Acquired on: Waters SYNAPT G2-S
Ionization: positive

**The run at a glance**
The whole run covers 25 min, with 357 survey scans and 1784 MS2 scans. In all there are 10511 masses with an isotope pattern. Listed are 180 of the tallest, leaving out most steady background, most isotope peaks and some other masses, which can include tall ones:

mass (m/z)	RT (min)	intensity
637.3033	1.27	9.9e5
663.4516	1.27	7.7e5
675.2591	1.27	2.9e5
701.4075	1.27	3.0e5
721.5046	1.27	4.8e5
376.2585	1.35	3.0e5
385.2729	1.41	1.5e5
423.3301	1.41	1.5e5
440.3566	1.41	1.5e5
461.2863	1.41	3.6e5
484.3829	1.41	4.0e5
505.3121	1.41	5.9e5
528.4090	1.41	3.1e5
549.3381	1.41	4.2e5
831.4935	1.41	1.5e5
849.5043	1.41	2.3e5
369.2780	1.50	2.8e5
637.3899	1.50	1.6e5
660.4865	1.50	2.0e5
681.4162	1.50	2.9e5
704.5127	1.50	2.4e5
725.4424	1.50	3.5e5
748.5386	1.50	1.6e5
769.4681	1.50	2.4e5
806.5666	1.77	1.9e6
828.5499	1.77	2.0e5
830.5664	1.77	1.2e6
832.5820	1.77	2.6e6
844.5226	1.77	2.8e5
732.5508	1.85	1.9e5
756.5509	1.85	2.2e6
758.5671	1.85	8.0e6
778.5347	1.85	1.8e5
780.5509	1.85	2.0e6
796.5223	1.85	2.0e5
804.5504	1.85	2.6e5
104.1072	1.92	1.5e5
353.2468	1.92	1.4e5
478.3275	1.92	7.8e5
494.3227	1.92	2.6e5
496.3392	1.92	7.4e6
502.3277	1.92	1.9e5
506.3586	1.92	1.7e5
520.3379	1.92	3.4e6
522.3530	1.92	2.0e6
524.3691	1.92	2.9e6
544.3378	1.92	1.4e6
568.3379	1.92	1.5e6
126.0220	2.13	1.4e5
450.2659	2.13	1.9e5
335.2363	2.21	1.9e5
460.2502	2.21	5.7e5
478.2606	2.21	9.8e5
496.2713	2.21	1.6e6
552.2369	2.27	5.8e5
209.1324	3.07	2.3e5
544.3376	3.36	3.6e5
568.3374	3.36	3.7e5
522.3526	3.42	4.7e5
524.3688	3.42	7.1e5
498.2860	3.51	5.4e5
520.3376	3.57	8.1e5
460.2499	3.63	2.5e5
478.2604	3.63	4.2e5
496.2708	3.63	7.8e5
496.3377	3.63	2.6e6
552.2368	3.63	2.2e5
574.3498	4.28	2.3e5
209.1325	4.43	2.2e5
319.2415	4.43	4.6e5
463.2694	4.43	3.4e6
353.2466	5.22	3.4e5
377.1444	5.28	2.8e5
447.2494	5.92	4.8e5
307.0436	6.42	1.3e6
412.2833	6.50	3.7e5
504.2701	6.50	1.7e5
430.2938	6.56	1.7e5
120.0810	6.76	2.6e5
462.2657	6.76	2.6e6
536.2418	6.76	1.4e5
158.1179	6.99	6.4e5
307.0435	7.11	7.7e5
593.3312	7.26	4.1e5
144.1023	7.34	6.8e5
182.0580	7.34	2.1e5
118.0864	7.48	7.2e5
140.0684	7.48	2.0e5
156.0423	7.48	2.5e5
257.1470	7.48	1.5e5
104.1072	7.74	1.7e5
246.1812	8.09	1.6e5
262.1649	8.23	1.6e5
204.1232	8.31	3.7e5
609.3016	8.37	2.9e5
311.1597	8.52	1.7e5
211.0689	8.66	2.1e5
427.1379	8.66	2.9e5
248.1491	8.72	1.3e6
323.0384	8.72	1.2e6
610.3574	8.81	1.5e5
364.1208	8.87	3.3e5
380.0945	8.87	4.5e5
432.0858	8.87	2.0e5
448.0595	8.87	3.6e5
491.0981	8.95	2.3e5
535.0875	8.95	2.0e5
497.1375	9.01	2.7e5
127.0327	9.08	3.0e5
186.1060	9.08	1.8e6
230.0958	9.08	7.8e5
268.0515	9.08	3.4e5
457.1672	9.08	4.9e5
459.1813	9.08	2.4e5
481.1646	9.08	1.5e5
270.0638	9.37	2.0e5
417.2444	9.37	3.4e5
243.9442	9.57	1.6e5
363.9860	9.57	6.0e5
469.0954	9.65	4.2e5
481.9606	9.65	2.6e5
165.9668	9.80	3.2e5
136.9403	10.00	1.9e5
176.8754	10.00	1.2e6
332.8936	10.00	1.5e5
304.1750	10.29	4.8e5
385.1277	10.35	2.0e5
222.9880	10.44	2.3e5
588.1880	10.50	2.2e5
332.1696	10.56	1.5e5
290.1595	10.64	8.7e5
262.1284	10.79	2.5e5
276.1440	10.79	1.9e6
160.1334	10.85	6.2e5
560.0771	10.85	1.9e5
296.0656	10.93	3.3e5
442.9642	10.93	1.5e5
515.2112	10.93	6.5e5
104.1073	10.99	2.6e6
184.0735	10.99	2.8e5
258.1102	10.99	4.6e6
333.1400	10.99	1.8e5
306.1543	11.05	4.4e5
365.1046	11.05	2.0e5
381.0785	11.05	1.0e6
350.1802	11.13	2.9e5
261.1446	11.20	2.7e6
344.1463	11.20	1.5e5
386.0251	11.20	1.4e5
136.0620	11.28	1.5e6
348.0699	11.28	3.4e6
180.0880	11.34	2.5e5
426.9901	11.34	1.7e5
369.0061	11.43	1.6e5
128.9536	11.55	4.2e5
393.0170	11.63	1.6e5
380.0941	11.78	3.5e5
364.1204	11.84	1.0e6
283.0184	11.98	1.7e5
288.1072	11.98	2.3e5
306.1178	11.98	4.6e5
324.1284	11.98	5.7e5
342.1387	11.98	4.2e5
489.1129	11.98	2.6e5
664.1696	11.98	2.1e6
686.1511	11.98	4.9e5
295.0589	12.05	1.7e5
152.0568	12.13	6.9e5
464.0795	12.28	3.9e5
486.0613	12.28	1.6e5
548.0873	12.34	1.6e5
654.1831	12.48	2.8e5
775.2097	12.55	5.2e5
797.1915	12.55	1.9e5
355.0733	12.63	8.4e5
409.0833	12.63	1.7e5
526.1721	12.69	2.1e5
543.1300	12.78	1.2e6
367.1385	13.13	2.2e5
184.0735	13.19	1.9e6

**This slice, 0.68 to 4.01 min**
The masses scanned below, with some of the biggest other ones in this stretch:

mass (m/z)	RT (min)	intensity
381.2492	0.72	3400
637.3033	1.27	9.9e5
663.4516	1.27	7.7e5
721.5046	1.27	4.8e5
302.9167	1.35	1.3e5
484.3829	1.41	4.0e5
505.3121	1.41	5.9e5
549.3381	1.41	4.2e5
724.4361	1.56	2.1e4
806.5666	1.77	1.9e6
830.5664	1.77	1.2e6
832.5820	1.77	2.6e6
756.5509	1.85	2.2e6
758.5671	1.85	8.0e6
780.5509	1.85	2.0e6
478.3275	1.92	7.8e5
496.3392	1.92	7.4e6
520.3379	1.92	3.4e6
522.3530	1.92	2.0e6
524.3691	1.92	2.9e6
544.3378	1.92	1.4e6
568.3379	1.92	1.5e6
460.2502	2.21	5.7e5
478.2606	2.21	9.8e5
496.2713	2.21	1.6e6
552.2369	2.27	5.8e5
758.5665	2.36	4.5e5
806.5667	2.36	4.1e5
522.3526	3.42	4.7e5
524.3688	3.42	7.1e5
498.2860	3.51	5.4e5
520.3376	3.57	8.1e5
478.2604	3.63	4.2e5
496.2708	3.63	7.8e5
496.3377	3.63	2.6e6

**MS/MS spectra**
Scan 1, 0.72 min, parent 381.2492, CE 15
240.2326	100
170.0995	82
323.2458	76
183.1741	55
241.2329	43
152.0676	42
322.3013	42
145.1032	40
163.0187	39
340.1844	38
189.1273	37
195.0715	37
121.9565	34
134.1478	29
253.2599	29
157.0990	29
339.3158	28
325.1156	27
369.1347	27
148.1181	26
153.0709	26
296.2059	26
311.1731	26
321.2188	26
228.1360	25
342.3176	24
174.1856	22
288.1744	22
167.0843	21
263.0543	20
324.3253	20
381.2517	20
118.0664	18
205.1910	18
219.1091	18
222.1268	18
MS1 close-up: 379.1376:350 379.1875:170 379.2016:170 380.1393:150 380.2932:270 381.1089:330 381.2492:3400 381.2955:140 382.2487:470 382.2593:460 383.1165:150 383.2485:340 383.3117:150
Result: Neutral losses: C2H8NO4P to 240.2326. By mass alone: 174.1856 C10H24NO+, 153.0709 C12H9+. No formula scored well. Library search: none.

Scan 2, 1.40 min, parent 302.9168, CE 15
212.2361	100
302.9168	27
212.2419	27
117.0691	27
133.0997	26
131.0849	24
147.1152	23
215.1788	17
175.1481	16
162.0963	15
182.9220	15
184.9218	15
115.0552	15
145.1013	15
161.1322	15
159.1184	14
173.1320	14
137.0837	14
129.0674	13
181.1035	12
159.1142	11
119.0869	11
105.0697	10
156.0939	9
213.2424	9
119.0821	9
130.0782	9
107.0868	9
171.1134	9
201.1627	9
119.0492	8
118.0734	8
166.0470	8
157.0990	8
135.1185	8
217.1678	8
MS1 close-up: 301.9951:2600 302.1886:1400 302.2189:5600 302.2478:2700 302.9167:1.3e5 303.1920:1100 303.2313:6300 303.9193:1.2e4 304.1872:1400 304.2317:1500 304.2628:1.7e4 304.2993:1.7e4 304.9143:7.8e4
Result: No formula scored well. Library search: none.

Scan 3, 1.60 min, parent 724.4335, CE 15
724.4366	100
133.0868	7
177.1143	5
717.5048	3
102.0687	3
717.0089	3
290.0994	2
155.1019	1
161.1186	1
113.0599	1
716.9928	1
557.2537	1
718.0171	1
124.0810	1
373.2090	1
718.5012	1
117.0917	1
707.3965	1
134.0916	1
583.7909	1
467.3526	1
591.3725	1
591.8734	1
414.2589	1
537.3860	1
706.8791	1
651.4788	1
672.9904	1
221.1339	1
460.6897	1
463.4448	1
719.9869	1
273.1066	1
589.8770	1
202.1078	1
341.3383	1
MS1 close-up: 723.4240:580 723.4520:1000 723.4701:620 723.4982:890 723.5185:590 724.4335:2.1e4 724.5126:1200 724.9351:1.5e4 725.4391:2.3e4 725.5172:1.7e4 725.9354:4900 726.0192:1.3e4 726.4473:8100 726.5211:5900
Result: By mass alone: 133.0868 C6H13O3+, 117.0917 C6H13O2+, 113.0599 C6H9O2+. Commonly read as 133.0868 (polyethylene glycol unit), though other structures fit. No formula scored well. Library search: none. The spectrum may be mixed.

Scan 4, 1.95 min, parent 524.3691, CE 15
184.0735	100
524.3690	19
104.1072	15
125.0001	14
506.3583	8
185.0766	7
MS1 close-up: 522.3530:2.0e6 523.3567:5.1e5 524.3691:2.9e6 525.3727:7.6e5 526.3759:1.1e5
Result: lysophosphatidylcholine; LPC 18:0; C26H54NO7P; [M+H]+. The spectrum gives chain length, not branching or attachment site.
Annotated peaks:
104.1072 C5H14NO+
125.0001 C2H6O4P+
184.0735 C5H15NO4P+
506.3583 C26H53NO6P+ (loss of H2O)
524.3690 precursor

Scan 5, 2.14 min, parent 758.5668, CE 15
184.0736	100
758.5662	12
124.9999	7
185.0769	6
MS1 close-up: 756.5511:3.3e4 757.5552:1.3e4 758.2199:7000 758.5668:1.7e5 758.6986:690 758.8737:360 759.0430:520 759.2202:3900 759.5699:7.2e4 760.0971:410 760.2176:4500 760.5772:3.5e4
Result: [M+H]+ of PC 34:2, C42H80NO8P. Estimated probability 0.97.
Annotated peaks:
124.9999 C2H6O4P+
184.0736 C5H15NO4P+
758.5662 precursor

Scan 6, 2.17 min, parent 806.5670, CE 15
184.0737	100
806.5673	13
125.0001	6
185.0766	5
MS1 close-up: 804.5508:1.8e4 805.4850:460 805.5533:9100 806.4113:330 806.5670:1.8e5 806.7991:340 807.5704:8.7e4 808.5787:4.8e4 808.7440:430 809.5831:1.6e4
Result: C46H81NO8P+; most likely C46H80NO8P as [M+H]+. No structure assigned. Estimated probability 0.94. Likely class: Glycerophospholipids.
Annotated peaks:
125.0001 C2H6O4P+
184.0737 C5H15NO4P+
806.5673 precursor

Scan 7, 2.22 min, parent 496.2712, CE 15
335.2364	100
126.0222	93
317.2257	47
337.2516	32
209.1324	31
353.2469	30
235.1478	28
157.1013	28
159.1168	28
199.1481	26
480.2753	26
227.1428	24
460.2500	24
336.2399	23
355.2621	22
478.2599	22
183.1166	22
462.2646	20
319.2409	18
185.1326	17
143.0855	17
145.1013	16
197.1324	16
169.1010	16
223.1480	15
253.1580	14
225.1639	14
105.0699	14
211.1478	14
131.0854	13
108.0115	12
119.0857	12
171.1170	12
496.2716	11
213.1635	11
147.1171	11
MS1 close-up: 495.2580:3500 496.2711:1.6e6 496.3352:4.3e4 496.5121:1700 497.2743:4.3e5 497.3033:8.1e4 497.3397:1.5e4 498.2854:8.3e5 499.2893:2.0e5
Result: Composition C26H42NO6S+; not identified further. Estimated probability 1.00. Likely class: Steroids and steroid derivatives.
Annotated peaks:
105.0699 C8H9+
108.0115 C2H6NO2S+
119.0857 C9H11+
126.0222 C2H8NO3S+
131.0854 C10H11+
143.0855 C11H11+
145.1013 C11H13+
147.1171 C11H15+
157.1013 C12H13+
159.1168 C12H15+
169.1010 C13H13+
171.1170 C13H15+
183.1166 C14H15+
185.1326 C14H17+
197.1324 C15H17+
199.1481 C15H19+
209.1324 C16H17+
211.1478 C16H19+
213.1635 C16H21+
223.1480 C17H19+
225.1639 C17H21+
227.1428 C16H19O+
235.1478 C18H19+
253.1580 C18H21O+
317.2257 C24H29+
319.2409 C24H31+
335.2364 C24H31O+
337.2516 C24H33O+
353.2469 C24H33O2+
355.2621 C24H35O2+
460.2500 C26H38NO4S+ (loss of 2 H2O)
478.2599 C26H40NO5S+ (loss of H2O)
496.2716 precursor

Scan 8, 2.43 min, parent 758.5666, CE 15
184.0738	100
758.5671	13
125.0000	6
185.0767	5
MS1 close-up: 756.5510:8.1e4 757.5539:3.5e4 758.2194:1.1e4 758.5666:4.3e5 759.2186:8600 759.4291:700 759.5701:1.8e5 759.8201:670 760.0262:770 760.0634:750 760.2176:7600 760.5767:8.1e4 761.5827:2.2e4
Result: [M+H]+ of PC 34:2, C42H80NO8P. Estimated probability 0.97.
Annotated peaks:
125.0000 C2H6O4P+
184.0738 C5H15NO4P+
758.5671 precursor

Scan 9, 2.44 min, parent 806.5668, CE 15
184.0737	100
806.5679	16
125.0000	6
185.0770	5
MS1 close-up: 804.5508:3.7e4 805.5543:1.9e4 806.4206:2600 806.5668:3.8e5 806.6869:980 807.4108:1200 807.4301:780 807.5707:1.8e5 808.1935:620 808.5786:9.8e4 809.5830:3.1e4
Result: C46H81NO8P+; most likely C46H80NO8P as [M+H]+. No structure assigned. Estimated probability 0.94. Likely class: Glycerophospholipids.
Annotated peaks:
125.0000 C2H6O4P+
184.0737 C5H15NO4P+
806.5679 precursor

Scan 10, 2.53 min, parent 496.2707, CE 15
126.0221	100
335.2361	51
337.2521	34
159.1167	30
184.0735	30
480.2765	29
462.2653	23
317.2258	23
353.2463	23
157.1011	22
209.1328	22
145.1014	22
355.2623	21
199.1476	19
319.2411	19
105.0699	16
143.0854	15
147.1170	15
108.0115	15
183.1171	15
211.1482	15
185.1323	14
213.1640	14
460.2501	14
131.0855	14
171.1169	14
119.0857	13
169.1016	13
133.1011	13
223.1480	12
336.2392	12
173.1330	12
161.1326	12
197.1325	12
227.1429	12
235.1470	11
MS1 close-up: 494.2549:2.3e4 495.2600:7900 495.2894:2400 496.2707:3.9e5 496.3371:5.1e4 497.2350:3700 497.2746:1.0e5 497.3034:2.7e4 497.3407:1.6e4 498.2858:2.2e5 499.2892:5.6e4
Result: Composition C26H42NO6S+; not identified further. Estimated probability 0.97. Likely class: Steroids and steroid derivatives.
Annotated peaks:
105.0699 C8H9+
108.0115 C2H6NO2S+
119.0857 C9H11+
126.0221 C2H8NO3S+
131.0855 C10H11+
133.1011 C10H13+
143.0854 C11H11+
145.1014 C11H13+
147.1170 C11H15+
157.1011 C12H13+
159.1167 C12H15+
161.1326 C12H17+
169.1016 C13H13+
171.1169 C13H15+
173.1330 C13H17+
183.1171 C14H15+
185.1323 C14H17+
197.1325 C15H17+
199.1476 C15H19+
209.1328 C16H17+
211.1482 C16H19+
213.1640 C16H21+
223.1480 C17H19+
227.1429 C16H19O+
235.1470 C18H19+
317.2258 C24H29+
319.2411 C24H31+
335.2361 C24H31O+
337.2521 C24H33O+
353.2463 C24H33O2+
355.2623 C24H35O2+
460.2501 C26H38NO4S+ (loss of 2 H2O)

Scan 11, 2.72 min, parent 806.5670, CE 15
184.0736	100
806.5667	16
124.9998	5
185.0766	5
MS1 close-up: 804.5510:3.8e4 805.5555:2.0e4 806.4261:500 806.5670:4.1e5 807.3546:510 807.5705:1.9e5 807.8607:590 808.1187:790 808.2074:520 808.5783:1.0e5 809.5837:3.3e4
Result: C46H81NO8P+; most likely C46H80NO8P as [M+H]+. No structure assigned. Estimated probability 0.94. Likely class: Glycerophospholipids.
Annotated peaks:
124.9998 C2H6O4P+
184.0736 C5H15NO4P+
806.5667 precursor

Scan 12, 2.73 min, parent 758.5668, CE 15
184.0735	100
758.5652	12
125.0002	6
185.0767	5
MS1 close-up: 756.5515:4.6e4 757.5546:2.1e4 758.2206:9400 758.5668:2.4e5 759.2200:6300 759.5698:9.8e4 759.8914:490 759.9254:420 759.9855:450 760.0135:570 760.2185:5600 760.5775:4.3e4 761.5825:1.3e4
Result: [M+H]+ of PC 34:2, C42H80NO8P. Estimated probability 0.97.
Annotated peaks:
125.0002 C2H6O4P+
184.0735 C5H15NO4P+
758.5652 precursor

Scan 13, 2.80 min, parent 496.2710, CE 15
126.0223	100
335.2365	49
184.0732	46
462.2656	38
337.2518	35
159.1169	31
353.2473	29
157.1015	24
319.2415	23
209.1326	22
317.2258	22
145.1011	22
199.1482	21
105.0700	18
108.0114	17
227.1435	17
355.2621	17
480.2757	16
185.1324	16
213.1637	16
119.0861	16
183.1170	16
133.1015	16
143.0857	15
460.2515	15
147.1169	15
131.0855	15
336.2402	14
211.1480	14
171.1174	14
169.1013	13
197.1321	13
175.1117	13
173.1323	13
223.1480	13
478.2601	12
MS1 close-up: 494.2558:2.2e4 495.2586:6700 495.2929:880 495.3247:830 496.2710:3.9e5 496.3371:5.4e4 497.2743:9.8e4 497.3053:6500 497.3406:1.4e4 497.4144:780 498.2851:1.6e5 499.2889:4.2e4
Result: Level 4: C26H42NO6S+.
Annotated peaks:
105.0700 C8H9+
108.0114 C2H6NO2S+
119.0861 C9H11+
126.0223 C2H8NO3S+
131.0855 C10H11+
133.1015 C10H13+
143.0857 C11H11+
145.1011 C11H13+
147.1169 C11H15+
157.1015 C12H13+
159.1169 C12H15+
169.1013 C13H13+
171.1174 C13H15+
173.1323 C13H17+
175.1117 C12H15O+
183.1170 C14H15+
185.1324 C14H17+
197.1321 C15H17+
199.1482 C15H19+
209.1326 C16H17+
211.1480 C16H19+
213.1637 C16H21+
223.1480 C17H19+
227.1435 C16H19O+
317.2258 C24H29+
319.2415 C24H31+
335.2365 C24H31O+
337.2518 C24H33O+
353.2473 C24H33O2+
355.2621 C24H35O2+
460.2515 C26H38NO4S+ (loss of 2 H2O)
478.2601 C26H40NO5S+ (loss of H2O)

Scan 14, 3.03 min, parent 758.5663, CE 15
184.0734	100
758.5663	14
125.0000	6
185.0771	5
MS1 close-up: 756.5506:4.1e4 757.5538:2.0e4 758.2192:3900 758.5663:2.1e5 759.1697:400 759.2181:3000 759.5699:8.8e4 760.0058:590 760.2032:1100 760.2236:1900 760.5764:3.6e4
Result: [M+H]+ of PC 34:2, C42H80NO8P. Estimated probability 0.97.
Annotated peaks:
125.0000 C2H6O4P+
184.0734 C5H15NO4P+
758.5663 precursor

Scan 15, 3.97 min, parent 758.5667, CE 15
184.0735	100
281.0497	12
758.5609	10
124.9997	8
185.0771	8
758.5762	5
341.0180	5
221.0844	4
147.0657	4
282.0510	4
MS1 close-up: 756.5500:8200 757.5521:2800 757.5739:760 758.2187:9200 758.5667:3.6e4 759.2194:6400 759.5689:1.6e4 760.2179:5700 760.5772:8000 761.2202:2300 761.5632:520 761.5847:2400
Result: [M+H]+ of PC 34:2, C42H80NO8P (rule-based lipid annotation).
Annotated peaks:
124.9997 C2H6O4P+
184.0735 C5H15NO4P+
758.5762 precursor

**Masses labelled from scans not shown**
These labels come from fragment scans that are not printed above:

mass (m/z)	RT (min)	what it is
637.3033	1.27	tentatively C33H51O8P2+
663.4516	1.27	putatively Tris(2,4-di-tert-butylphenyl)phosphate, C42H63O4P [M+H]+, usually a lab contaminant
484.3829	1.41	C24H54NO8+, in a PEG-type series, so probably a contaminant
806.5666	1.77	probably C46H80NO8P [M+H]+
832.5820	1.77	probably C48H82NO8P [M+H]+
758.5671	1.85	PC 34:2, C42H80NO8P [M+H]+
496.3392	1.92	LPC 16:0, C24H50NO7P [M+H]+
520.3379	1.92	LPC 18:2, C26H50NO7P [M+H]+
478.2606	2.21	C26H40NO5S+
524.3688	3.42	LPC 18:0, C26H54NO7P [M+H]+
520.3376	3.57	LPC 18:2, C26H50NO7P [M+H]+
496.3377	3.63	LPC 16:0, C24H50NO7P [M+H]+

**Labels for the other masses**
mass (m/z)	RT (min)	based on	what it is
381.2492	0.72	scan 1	no label
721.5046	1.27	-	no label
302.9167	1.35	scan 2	no label
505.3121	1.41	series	probably a PEG-type polymer or detergent, in a series 44.026 Da apart in neutral mass
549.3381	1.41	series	probably a PEG-type polymer or detergent, in a series 44.026 Da apart in neutral mass
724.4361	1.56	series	probably a PEG-type polymer or detergent, in a series 44.026 Da apart in neutral mass
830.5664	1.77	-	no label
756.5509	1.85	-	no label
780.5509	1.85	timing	probably [M+Na]+ of the molecule that gives 758.5671 (PC 34:2)
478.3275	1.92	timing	probably [M+H-H2O]+ of the molecule that gives 496.3392 (LPC 16:0)
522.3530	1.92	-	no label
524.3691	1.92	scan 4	LPC 18:0, C26H54NO7P [M+H]+
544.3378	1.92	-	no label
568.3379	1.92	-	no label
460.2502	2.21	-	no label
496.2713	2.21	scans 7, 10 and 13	C26H42NO6S+
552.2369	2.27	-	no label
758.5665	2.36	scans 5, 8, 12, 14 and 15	PC 34:2, C42H80NO8P [M+H]+
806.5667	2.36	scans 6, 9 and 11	probably C46H80NO8P [M+H]+
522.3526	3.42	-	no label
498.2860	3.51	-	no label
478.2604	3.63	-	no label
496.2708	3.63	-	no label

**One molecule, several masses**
- At 1.85 min, 2 masses probably come from one molecule, PC 34:2 (C42H80NO8P): 758.5671 [M+H]+ and 780.5509 [M+Na]+.
- At 1.92 min, 2 masses probably come from one molecule, LPC 16:0 (C24H50NO7P): 496.3392 [M+H]+ and 478.3275 [M+H-H2O]+.